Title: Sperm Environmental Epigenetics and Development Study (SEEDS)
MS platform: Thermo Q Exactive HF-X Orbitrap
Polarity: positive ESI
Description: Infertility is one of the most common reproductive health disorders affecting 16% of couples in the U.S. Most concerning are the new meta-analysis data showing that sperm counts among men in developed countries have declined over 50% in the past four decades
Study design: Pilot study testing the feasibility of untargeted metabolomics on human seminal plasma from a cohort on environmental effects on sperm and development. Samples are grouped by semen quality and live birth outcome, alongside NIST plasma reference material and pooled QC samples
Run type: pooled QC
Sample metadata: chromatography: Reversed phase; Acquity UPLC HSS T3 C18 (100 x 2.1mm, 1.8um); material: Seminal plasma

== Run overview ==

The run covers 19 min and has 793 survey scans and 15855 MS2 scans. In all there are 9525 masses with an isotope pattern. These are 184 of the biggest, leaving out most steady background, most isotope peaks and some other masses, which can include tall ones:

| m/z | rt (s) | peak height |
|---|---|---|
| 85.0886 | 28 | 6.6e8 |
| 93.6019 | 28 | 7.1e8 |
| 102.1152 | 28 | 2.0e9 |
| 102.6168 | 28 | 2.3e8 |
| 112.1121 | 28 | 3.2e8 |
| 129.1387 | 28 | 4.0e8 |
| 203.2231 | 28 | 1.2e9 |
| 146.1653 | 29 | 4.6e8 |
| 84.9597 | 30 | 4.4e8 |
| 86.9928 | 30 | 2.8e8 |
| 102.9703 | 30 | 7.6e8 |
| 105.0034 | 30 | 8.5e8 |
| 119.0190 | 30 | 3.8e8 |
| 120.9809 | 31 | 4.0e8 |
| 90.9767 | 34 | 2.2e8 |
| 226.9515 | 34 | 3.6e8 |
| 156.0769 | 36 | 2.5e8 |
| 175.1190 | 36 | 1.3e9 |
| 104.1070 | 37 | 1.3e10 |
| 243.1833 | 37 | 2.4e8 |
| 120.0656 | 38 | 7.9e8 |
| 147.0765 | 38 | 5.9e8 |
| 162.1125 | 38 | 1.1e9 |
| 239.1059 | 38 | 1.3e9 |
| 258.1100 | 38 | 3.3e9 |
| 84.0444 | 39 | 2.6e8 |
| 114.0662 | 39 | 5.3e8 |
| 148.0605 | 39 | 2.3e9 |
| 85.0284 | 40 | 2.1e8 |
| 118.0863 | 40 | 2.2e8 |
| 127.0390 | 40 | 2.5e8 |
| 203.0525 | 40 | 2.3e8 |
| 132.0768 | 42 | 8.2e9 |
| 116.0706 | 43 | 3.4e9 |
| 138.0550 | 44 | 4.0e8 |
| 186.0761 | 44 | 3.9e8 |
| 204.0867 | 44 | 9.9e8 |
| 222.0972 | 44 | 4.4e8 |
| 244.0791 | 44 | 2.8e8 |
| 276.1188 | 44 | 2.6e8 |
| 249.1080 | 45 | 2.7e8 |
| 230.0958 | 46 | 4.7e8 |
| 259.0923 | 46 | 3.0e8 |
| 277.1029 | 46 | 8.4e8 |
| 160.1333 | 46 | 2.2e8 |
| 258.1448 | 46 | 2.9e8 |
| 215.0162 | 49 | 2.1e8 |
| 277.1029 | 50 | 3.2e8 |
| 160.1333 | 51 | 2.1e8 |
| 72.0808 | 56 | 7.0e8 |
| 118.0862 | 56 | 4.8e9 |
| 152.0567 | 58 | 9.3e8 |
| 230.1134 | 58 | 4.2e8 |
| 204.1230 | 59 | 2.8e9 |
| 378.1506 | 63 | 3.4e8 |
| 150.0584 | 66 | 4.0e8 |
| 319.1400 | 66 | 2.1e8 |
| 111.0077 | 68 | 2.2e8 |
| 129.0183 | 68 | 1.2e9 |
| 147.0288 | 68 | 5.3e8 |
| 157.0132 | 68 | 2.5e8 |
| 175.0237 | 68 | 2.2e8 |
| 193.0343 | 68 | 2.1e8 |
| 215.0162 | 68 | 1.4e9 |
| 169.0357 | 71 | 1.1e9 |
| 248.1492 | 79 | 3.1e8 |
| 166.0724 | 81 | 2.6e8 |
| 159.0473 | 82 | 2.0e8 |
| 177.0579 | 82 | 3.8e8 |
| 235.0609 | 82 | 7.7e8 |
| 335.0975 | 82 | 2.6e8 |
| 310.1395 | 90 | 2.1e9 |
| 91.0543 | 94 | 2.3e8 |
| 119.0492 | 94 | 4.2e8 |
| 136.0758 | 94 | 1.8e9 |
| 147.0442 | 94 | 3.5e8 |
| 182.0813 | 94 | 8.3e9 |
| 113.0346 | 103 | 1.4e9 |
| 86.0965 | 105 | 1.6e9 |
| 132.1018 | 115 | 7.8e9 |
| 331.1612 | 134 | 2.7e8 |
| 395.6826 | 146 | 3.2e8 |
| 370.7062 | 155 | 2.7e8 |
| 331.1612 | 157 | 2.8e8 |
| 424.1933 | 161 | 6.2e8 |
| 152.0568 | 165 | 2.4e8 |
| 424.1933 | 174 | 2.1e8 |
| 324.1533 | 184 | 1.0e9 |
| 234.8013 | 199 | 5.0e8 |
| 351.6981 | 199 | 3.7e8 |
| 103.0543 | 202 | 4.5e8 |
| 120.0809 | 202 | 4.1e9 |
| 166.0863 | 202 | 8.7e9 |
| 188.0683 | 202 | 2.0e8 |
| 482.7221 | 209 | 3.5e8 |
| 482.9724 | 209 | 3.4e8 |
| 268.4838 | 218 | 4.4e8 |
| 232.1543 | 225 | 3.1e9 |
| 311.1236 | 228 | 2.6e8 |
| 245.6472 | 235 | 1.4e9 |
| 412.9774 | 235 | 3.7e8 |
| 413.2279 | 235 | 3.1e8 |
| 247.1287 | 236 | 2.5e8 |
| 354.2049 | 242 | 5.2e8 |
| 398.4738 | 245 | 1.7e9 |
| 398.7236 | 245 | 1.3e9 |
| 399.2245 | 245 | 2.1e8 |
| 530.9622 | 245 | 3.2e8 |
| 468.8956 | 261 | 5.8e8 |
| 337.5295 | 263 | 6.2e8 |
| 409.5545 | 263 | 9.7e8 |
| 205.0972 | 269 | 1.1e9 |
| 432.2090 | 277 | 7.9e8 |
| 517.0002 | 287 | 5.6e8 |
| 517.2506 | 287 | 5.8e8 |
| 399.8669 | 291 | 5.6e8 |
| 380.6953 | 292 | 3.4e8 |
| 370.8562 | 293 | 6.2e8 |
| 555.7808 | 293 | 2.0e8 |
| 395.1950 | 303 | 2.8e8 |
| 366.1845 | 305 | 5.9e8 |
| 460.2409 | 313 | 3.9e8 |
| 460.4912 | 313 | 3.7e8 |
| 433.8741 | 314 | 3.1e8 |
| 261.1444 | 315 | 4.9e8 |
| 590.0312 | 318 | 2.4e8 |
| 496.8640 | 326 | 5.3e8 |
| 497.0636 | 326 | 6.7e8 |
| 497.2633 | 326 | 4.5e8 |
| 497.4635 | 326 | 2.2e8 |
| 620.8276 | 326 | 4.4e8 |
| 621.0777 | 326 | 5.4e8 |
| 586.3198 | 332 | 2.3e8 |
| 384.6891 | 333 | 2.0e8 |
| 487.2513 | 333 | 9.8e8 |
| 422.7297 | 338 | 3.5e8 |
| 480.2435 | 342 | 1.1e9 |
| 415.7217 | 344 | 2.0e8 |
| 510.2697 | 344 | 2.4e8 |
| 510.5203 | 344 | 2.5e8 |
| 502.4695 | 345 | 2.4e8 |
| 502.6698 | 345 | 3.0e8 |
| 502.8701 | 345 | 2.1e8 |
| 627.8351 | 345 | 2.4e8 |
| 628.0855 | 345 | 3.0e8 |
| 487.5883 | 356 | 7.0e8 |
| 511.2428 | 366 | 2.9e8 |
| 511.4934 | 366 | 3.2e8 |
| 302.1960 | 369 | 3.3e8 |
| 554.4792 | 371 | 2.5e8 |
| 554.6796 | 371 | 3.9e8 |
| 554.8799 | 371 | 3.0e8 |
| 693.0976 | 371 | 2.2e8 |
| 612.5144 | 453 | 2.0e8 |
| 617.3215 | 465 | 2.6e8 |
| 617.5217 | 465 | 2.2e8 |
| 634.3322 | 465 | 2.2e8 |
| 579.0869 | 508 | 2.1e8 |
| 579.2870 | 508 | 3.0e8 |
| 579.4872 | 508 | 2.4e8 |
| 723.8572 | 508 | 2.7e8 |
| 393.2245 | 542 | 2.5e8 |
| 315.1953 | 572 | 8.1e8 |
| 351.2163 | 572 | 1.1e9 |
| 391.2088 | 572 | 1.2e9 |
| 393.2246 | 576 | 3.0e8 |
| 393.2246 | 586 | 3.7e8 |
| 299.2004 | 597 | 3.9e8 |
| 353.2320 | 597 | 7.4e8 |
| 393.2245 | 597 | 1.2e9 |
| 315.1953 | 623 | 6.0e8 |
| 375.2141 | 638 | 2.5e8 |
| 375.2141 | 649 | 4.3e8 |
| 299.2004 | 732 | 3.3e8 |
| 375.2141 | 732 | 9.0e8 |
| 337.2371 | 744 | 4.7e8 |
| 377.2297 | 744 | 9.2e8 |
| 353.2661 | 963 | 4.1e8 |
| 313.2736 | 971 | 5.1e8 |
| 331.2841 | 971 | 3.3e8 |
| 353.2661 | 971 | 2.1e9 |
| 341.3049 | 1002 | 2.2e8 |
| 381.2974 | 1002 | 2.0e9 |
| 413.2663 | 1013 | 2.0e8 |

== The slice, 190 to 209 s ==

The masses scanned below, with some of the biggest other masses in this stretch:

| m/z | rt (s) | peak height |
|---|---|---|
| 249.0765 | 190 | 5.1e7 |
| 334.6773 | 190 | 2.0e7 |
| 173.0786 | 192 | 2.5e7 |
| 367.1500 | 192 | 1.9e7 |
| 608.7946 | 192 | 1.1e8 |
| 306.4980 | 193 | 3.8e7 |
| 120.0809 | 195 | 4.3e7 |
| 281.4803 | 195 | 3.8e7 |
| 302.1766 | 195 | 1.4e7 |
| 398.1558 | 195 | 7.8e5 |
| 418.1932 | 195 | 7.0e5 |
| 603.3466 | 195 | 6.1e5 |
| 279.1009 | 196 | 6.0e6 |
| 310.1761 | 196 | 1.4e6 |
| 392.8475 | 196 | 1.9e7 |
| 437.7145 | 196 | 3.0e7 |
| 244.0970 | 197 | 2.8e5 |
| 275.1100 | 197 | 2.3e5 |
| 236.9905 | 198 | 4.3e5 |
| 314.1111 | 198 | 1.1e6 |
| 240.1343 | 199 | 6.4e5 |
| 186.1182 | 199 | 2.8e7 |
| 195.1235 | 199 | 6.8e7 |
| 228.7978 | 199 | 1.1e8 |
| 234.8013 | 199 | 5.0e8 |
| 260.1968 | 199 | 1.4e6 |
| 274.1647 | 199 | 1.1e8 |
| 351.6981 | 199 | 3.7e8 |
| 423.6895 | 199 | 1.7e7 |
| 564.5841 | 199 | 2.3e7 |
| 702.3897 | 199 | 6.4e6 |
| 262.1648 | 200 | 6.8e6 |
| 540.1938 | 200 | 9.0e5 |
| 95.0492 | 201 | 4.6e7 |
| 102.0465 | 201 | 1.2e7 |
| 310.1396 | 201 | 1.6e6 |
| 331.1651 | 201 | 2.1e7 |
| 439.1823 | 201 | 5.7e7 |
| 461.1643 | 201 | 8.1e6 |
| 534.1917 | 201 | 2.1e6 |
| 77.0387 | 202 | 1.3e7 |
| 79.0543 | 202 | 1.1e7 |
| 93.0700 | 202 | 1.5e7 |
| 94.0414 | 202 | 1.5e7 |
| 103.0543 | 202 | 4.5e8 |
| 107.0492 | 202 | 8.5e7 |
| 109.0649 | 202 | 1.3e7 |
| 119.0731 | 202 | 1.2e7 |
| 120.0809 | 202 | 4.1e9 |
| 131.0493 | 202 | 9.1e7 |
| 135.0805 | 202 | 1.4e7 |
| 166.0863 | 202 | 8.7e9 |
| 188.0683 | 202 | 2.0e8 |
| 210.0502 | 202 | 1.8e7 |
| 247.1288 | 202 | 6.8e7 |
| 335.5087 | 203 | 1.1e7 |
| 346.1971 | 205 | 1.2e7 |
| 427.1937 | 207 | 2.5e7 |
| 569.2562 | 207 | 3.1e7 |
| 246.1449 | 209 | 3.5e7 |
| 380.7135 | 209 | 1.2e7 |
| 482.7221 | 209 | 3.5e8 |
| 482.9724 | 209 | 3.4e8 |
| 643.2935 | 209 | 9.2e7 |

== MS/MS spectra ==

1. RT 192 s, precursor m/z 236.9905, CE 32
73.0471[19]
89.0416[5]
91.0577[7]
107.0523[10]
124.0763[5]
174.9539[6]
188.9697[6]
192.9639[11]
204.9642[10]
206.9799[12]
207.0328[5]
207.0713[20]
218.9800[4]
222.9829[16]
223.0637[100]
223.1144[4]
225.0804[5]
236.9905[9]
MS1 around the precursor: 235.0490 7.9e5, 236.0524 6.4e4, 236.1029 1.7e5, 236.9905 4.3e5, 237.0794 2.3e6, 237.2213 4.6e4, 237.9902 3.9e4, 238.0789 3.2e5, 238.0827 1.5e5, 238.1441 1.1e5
Reads as siloxane background ion. The spectrum may be mixed.

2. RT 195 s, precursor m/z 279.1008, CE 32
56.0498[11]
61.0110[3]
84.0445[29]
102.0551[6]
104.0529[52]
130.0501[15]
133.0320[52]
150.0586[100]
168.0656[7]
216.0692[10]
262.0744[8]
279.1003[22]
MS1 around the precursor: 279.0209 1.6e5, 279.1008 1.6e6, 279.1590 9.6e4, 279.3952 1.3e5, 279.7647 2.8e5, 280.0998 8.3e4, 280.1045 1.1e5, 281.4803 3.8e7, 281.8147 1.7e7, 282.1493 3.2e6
Neutral formula C10H18N2O5S ([M+H]+); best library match gamma-Glutamylmethionine, SMILES CSCCC(N=C(O)CCC(N)C(=O)O)C(=O)O. Compound class: Organic acids and derivatives / Carboxylic acids and derivatives.
Peak assignments: 56.0498 C3H6N+ | 61.0110 C2H5S+ | 84.0445 C4H6NO+ | 102.0551 C4H8NO2+ (piece *CCC(N)C(=O)O) | 104.0529 C4H10NS+ | 130.0501 C5H8NO3+ | 133.0320 C5H9O2S+ (piece *C(CCSC)C(=O)O) | 150.0586 C5H12NO2S+ | 168.0656 C8H10NO3+ | 216.0692 C9H14NO3S+ | 262.0744 C10H16NO5S+ | 279.1003 precursor

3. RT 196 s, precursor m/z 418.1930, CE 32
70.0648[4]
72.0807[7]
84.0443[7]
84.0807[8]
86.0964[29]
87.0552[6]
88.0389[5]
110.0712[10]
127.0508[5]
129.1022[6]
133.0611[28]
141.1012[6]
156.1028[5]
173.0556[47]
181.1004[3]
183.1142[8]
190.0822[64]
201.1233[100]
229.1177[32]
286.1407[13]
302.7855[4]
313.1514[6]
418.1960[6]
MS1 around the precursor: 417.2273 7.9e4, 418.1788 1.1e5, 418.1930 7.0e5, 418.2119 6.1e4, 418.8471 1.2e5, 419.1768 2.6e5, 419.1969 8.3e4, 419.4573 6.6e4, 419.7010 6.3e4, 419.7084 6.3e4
C16H28N5O8+; most likely C16H27N5O8 as [M+H]+. No structure assigned. Likely class: Polypeptides.
Peak assignments: 72.0807 C4H10N+ | 84.0443 C4H6NO+ | 84.0807 C5H10N+ | 86.0964 C5H12N+ | 87.0552 C3H7N2O+ | 88.0389 C3H6NO2+ | 110.0712 C5H8N3+ | 127.0508 C5H7N2O2+ | 129.1022 C6H13N2O+ | 133.0611 C4H9N2O3+ | 156.1028 C8H14NO2+ | 173.0556 C6H9N2O4+ | 190.0822 C6H12N3O4+ | 201.1233 C9H17N2O3+ | 229.1177 C10H17N2O4+ | 286.1407 C12H20N3O5+ | 313.1514 C13H21N4O5+ | 418.1960 precursor

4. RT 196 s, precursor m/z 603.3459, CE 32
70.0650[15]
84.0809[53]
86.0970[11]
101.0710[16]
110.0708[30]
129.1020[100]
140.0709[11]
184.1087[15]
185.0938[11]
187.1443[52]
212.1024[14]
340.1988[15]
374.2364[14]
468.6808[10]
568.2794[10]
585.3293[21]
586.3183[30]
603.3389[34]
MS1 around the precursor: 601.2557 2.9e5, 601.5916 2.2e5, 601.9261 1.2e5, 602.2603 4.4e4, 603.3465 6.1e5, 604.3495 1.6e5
Mass differences fit NH3 to 586.3183. Low-mass fragments fit 140.0709 C7H10NO2+, 129.1020 C6H13N2O+, 110.0708 C5H8N3+, 101.0710 C4H9N2O+, 86.0970 C5H12N+, 84.0809 C5H10N+, 70.0650 C4H8N+. No formula scored well. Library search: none.

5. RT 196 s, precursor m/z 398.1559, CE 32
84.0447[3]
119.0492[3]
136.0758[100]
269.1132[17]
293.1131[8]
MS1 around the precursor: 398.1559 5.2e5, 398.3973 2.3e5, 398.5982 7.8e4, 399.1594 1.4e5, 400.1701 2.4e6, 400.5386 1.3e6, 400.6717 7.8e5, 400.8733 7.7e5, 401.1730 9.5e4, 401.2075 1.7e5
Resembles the [M+H]+ spectrum of alpha-Glutamyl-Tyrosine (NC(CCC(=O)O)C(O)=NC(Cc1ccc(O)cc1)C(=O)O, m/z 311.1238); the precursor differs by +C3H5NO2. Formula C17H23N3O8, [M+H]+. The scaffold is a hypothesis.
Peak assignments: 84.0447 C4H6NO+ | 136.0758 C8H10NO+ | 269.1132 C12H17N2O5+ | 293.1131 C14H17N2O5+

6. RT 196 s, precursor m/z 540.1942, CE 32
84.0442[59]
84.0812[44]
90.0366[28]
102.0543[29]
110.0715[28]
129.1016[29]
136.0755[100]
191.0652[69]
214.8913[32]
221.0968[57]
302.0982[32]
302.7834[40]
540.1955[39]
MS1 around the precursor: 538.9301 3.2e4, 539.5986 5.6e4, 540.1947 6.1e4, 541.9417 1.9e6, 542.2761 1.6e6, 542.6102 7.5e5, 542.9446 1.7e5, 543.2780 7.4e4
C22H30N5O11+; most likely C22H29N5O11 as [M+H]+. No structure assigned. Likely class: Polypeptides. A better scan would help confirm this.
Peak assignments: 84.0442 C4H6NO+ | 84.0812 C5H10N+ | 102.0543 C4H8NO2+ | 110.0715 C5H8N3+ | 129.1016 C6H13N2O+ | 136.0755 C8H10NO+ | 221.0968 C16H13O+ | 302.0982 C11H16N3O7+ | 540.1955 precursor

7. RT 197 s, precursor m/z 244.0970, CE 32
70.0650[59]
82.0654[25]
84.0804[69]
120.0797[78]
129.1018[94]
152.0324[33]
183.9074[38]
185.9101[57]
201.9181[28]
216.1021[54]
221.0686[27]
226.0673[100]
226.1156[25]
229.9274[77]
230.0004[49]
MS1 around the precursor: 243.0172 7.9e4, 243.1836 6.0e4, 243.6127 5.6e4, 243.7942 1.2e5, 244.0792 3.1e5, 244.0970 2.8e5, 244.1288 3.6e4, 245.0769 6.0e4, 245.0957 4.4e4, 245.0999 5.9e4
Best ion formula, uncertain: C14H14NO3+. This spectrum alone may not be enough to confirm it. The spectrum may be mixed.

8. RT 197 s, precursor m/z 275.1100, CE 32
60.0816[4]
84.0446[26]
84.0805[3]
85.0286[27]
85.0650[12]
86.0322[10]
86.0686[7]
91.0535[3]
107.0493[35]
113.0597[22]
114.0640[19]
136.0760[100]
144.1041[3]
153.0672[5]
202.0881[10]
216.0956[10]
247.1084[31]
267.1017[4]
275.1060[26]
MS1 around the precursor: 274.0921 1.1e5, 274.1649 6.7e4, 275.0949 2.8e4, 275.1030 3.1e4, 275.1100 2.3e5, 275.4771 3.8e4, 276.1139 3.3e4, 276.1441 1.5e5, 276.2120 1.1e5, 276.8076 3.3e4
Low-mass fragments fit 136.0760 C8H10NO+, 113.0597 C6H9O2+, 107.0493 C7H7O+, 85.0650 C5H9O+, 85.0286 C4H5O2+, 84.0446 C4H6NO+. No formula scored well. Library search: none.

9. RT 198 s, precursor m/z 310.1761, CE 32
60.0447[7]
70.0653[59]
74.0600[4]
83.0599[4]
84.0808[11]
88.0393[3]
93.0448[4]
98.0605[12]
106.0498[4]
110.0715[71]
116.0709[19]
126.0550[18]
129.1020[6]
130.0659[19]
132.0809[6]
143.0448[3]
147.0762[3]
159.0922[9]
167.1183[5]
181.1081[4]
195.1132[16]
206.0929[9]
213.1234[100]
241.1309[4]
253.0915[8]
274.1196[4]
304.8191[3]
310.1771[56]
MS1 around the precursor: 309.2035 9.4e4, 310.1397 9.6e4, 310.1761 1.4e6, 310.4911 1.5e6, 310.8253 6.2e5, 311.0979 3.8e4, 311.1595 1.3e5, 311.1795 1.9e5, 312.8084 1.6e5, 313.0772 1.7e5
Tentatively Pro-Pro-Pro, O=C(O)C1CCCN1C(=O)C1CCCN1C(=O)C1CCCN1 or a related isomer (C15H23N3O4, [M+H]+). Likely class: Polypeptides. The spectrum may be mixed.
Peak assignments: 60.0447 C2H6NO+ | 70.0653 C4H8N+ | 83.0599 C4H7N2+ | 84.0808 C5H10N+ | 98.0605 C5H8NO+ | 106.0498 C3H8NO3+ | 110.0715 C5H8N3+ | 116.0709 C5H10NO2+ | 126.0550 C6H8NO2+ | 129.1020 C6H13N2O+ | 130.0659 C9H8N+ | 132.0809 C9H10N+ | 159.0922 C10H11N2+ | 167.1183 C9H15N2O+ | 195.1132 C10H15N2O2+ | 206.0929 C10H12N3O2+ | 213.1234 C10H17N2O3+ | 310.1771 precursor

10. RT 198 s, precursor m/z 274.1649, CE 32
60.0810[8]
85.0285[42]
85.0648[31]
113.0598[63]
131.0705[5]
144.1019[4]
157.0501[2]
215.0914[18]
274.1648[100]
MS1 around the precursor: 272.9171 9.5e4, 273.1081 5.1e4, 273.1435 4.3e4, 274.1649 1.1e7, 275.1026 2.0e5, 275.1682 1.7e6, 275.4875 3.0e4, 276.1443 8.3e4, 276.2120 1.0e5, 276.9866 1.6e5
acylcarnitine; CAR 6:1;O; C13H23NO5; [M+H]+.
Peak assignments: 60.0810 C3H10N+ | 85.0285 C4H5O2+ | 85.0648 C5H9O+ | 113.0598 C6H9O2+ | 131.0705 C6H11O3+ | 144.1019 C7H14NO2+ | 215.0914 C10H15O5+ | 274.1648 precursor

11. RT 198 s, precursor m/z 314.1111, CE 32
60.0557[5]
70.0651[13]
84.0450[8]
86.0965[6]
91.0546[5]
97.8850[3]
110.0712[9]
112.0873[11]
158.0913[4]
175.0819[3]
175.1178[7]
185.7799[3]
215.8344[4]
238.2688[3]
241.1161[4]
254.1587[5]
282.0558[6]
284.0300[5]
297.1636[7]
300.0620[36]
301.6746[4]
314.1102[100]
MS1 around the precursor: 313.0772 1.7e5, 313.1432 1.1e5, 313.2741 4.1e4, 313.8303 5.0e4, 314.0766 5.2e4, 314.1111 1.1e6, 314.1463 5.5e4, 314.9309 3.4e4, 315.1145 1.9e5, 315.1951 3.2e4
The ion is C14H17N3NaO4+. This ion alone may not settle the call.

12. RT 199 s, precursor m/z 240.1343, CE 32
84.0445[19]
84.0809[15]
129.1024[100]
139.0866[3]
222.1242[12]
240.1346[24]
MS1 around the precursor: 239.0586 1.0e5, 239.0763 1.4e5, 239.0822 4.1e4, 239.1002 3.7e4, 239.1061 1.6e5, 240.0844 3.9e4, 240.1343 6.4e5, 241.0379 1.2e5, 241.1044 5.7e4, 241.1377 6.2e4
The ion is C11H18N3O3+. Likely class: Carboxylic acids and derivatives.
Peak assignments: 84.0445 C4H6NO+ | 84.0809 C5H10N+ | 129.1024 C6H13N2O+ | 222.1242 C11H16N3O2+ | 240.1346 precursor

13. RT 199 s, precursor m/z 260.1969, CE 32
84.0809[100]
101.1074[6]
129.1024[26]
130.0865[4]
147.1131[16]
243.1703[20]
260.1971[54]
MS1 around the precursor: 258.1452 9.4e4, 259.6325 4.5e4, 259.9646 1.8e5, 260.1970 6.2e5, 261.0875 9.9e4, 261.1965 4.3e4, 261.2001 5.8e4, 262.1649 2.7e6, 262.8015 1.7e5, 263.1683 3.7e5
Putatively H-Lys-Leu-OH (C12H25N3O3, [M+H]+): CC(C)CC(NC(=O)C(N)CCCCN)C(=O)O The isomer Lysyl-Isoleucine (CCC(C)C(NC(=O)C(N)CCCCN)C(=O)O) fits about as well. Compound class: Organic acids and derivatives / Carboxylic acids and derivatives.
Peak assignments: 84.0809 C5H10N+ | 101.1074 C5H13N2+ | 129.1024 C6H13N2O+ | 130.0865 C6H12NO2+ | 147.1131 C6H15N2O2+ | 243.1703 C12H23N2O3+ | 260.1971 precursor

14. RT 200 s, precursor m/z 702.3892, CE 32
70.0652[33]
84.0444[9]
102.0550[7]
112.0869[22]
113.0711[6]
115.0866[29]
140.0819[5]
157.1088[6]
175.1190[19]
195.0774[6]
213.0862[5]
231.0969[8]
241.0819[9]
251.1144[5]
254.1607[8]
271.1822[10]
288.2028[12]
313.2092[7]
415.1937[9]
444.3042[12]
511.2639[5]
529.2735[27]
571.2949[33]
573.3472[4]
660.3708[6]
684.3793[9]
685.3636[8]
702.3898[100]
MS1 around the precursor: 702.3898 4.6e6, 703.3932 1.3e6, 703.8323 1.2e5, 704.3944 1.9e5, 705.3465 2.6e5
C28H52N11O10+; most likely C28H51N11O10 as [M+H]+. No structure assigned.
Peak assignments: 70.0652 C4H8N+ | 84.0444 C4H6NO+ | 102.0550 C4H8NO2+ | 112.0869 C5H10N3+ | 113.0711 C5H9N2O+ | 115.0866 C5H11N2O+ | 140.0819 C6H10N3O+ | 157.1088 C6H13N4O+ | 175.1190 C6H15N4O2+ | 195.0774 C9H11N2O3+ | 213.0862 C7H11N5O3+• | 231.0969 C9H15N2O5+ | 241.0819 C10H13N2O5+ | 251.1144 C11H15N4O3+ | 288.2028 C12H26N5O3+ | 415.1937 C16H27N6O7+ | 529.2735 C21H37N8O8+ | 571.2949 C22H39N10O8+ | 573.3472 C23H45N10O7+ | 684.3793 C28H50N11O9+ | 685.3636 C28H49N10O10+ | 702.3898 precursor
Ranked candidates for C28H51N11O10 [M+H]+: CCC(C)C(NC(=O)C(CCCNC(=N)N)NC(=O)C(CCCNC(=N)N)NC(=O)C(CCC(=O)O)NC(=O)C(N)CCC(=O)O)C(=O)O (in silico), p=7% | CC(C)CC(NC(=O)C(CCCNC(=N)N)NC(=O)C(CCCNC(=N)N)NC(=O)C(CCC(=O)O)NC(=O)C(N)CCC(=O)O)C(=O)O (in silico), p=5% | not listed, p=88%

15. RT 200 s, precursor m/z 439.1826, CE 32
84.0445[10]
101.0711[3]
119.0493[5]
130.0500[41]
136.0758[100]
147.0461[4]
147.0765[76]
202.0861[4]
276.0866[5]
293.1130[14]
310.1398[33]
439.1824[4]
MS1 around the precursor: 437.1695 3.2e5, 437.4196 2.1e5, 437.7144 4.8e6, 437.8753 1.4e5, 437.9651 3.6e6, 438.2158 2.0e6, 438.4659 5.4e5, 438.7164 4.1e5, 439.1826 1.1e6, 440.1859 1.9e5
C19H27N4O8+; most likely C19H26N4O8 as [M+H]+. No structure assigned. Likely class: Carboxylic acids and derivatives.
Peak assignments: 84.0445 C4H6NO+ | 119.0493 C8H7O+ | 130.0500 C5H8NO3+ | 136.0758 C8H10NO+ | 147.0765 C5H11N2O3+ | 202.0861 C12H12NO2+ | 276.0866 C14H14NO5+ | 293.1130 C14H17N2O5+ | 310.1398 C14H20N3O5+ | 439.1824 precursor
Ranked candidates for C19H26N4O8 [M+H]+: NC(=O)CCC(NC(=O)C(Cc1ccc(O)cc1)NC(=O)CCC(N)C(=O)O)C(=O)O (in silico), p=22% | not listed, p=78%

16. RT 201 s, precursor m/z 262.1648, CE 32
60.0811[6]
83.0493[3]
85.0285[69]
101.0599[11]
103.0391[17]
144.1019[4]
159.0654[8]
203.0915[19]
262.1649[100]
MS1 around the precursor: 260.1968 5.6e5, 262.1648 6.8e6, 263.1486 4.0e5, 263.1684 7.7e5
Lipid: CAR 5:0;O (C12H23NO5, [M+H]+).
Peak assignments: 60.0811 C3H10N+ | 83.0493 C5H7O+ | 85.0285 C4H5O2+ | 101.0599 C5H9O2+ | 103.0391 C4H7O3+ | 144.1019 C7H14NO2+ | 159.0654 C7H11O4+ | 203.0915 C9H15O5+ | 262.1649 precursor

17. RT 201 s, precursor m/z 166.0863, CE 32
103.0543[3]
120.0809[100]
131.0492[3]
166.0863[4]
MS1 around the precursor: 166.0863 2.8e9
C9H11NO2, seen as [M+H]+. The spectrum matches Phenylalanine, O=C(O)C(N)Cc1ccccc1 (MSI level 2).
Peak assignments: 103.0543 C8H7+ | 120.0809 C8H10N+ | 131.0492 C9H7O+ | 166.0863 precursor

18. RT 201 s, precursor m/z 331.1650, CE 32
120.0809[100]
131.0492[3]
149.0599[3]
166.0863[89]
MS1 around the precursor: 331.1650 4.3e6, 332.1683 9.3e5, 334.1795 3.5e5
Elutes with scan 17, and together they fit one molecule, C9H11NO2, as [M+H]+ there and [2M+H]+ here. So this ion is probably C18H23N2O4+.
Peak assignments: 120.0809 C8H10N+ | 166.0863 C9H12NO2+

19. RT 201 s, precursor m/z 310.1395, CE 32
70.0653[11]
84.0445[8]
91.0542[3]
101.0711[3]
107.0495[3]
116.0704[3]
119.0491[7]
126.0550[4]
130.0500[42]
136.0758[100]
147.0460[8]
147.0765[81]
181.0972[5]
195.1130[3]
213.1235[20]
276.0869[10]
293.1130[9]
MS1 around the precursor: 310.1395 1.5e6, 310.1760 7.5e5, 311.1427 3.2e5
The ion is C14H20N3O5+. Likely class: Carboxylic acids and derivatives.
Peak assignments: 70.0653 C4H8N+ | 84.0445 C4H6NO+ | 119.0491 C8H7O+ | 126.0550 C6H8NO2+ | 130.0500 C5H8NO3+ | 136.0758 C8H10NO+ | 147.0765 C5H11N2O3+ | 181.0972 C9H13N2O2+ | 213.1235 C10H17N2O3+ | 293.1130 C14H17N2O5+

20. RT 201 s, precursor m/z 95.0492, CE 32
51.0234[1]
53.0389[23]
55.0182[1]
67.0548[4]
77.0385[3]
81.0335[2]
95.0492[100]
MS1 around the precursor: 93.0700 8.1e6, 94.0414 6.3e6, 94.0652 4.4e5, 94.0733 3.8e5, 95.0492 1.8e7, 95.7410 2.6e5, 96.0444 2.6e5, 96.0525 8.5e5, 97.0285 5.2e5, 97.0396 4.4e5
The ion is C6H7O+.
Peak assignments: 51.0234 C4H3+ | 53.0389 C4H5+ | 55.0182 C3H3O+ | 67.0548 C5H7+ | 77.0385 C6H5+ | 81.0335 C5H5O+ | 95.0492 precursor

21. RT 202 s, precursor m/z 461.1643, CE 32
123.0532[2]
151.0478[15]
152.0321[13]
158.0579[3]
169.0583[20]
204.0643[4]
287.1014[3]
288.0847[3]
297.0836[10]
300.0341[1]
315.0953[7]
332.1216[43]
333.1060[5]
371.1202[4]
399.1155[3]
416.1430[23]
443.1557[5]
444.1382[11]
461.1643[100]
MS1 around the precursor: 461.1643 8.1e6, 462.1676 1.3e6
Comes out with scan 15, and the two masses fit one molecule, C19H26N4O8, as [M+H]+ there and [M+Na]+ here. That would make the ion C19H26N4NaO8+.
Peak assignments: 151.0478 C5H8N2NaO2+ | 152.0321 C5H7NNaO3+ | 158.0579 C8H9NNaO+ | 169.0583 C5H10N2NaO3+ | 287.1014 C13H16N2NaO4+ | 288.0847 C13H15NNaO5+ | 297.0836 C11H13N4O6+ | 315.0953 C14H16N2NaO5+ | 332.1216 C14H19N3NaO5+ | 333.1060 C14H18N2NaO6+ | 371.1202 C14H19N4O8+ | 399.1155 C18H20N2NaO7+ | 416.1430 C18H23N3NaO7+ | 443.1557 C19H24N4NaO7+ | 444.1382 C19H23N3NaO8+ | 461.1643 precursor
Ranked candidates for C19H26N4O8 [M+Na]+: NC(=O)CCC(NC(=O)C(Cc1ccc(O)cc1)NC(=O)CCC(N)C(=O)O)C(=O)O (in silico), p=11% | Glu-Tyr-Gln, NC(=O)CCC(NC(=O)C(Cc1ccc(O)cc1)NC(=O)C(N)CCC(=O)O)C(=O)O, p=5% | not listed, p=84%

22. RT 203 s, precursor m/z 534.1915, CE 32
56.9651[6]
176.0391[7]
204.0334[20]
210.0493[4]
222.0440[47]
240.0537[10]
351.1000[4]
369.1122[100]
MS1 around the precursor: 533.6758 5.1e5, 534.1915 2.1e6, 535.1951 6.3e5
Formula C23H25F2N7O6 ([M+H]+), rings plus double bonds: 14. No structure assigned.
Peak assignments: 204.0334 C5H4F2N5O2+ | 222.0440 C5H6F2N5O3+

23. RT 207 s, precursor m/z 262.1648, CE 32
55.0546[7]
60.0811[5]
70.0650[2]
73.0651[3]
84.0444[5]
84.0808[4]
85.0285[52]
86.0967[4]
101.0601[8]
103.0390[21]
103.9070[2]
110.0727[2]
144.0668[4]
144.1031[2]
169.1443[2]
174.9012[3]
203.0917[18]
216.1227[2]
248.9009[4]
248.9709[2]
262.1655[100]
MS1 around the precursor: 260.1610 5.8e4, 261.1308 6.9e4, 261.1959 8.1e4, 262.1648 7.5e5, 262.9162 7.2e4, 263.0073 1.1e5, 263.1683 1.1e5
[M+H]+ of CAR 5:0;O, C12H23NO5 (rule-based lipid annotation).
Peak assignments: 55.0546 C4H7+ | 60.0811 C3H10N+ | 73.0651 C4H9O+ | 84.0444 C4H6NO+ | 84.0808 C5H10N+ | 85.0285 C4H5O2+ | 86.0967 C5H12N+ | 101.0601 C5H9O2+ | 103.0390 C4H7O3+ | 203.0917 C9H15O5+ | 262.1655 precursor

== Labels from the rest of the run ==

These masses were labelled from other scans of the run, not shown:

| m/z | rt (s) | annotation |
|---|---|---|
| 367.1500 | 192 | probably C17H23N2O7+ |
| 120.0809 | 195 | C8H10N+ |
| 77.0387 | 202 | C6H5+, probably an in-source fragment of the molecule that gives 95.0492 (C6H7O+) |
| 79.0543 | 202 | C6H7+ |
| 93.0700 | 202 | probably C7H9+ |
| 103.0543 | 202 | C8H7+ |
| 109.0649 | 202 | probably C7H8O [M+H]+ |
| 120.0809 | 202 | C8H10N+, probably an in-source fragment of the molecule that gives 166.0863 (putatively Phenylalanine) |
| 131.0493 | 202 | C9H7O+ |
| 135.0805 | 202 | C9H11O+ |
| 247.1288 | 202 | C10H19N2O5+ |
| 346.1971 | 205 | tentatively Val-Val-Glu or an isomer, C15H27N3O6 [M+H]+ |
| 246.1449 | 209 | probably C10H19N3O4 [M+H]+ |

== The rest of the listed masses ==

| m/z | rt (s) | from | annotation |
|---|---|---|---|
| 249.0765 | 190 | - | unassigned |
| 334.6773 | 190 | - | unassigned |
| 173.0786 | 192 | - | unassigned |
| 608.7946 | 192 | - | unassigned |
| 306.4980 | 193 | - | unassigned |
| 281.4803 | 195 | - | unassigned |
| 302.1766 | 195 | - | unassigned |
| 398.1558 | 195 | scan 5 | probably C17H23N3O8 [M+H]+ |
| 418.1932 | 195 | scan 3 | probably C16H27N5O8 [M+H]+ |
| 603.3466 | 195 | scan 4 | unassigned |
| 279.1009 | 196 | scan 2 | putatively gamma-Glutamylmethionine, C10H18N2O5S [M+H]+ |
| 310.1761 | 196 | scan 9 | tentatively Pro-Pro-Pro or an isomer, C15H23N3O4 [M+H]+ (the spectrum may be mixed) |
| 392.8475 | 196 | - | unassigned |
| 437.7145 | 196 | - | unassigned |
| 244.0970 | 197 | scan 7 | tentatively C14H14NO3+ (the spectrum may be mixed) |
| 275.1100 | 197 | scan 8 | unassigned |
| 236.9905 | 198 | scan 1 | probably a siloxane background ion |
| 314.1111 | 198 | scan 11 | probably C14H17N3NaO4+ |
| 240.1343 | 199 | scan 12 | C11H18N3O3+ |
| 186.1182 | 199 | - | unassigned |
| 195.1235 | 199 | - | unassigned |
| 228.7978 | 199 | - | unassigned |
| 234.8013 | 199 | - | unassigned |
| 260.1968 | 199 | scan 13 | putatively H-Lys-Leu-OH or an isomer, C12H25N3O3 [M+H]+ |
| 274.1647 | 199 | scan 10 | CAR 6:1;O, C13H23NO5 [M+H]+ |
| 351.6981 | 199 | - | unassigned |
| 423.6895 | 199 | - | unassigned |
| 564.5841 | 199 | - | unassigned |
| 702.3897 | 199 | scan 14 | probably C28H51N11O10 [M+H]+ |
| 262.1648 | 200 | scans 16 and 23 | CAR 5:0;O, C12H23NO5 [M+H]+ |
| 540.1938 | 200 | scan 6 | probably C22H29N5O11 [M+H]+ |
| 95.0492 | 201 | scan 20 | C6H7O+ |
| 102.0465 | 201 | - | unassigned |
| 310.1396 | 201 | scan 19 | C14H20N3O5+ |
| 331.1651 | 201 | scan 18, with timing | probably [2M+H]+ of the molecule that gives 166.0863 (putatively Phenylalanine) |
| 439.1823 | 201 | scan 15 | probably C19H26N4O8 [M+H]+ |
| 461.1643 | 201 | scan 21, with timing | probably [M+Na]+ of the molecule that gives 439.1823 (C19H26N4O8) |
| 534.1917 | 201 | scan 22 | probably C23H25F2N7O6 [M+H]+ |
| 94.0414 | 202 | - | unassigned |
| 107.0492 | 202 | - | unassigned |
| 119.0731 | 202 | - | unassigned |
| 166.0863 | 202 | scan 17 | putatively Phenylalanine, C9H11NO2 [M+H]+ |
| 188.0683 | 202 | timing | probably [M+Na]+ of the molecule that gives 166.0863 (putatively Phenylalanine) |
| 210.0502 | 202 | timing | probably [M+2Na-H]+ of the molecule that gives 166.0863 (putatively Phenylalanine) |
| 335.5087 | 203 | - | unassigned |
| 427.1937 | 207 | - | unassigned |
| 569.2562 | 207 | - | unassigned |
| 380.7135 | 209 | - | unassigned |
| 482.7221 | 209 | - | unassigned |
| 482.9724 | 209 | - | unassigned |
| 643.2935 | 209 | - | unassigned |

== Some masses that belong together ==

- At 201 s, 2 masses probably come from one molecule, C19H26N4O8: 439.1823 [M+H]+ and 461.1643 [M+Na]+.
- At 202 s, 5 masses probably come from one molecule, putatively Phenylalanine (C9H11NO2): 166.0863 [M+H]+, 188.0683 [M+Na]+, 210.0502 [M+2Na-H]+, 331.1651 [2M+H]+ and 120.0809 fragment.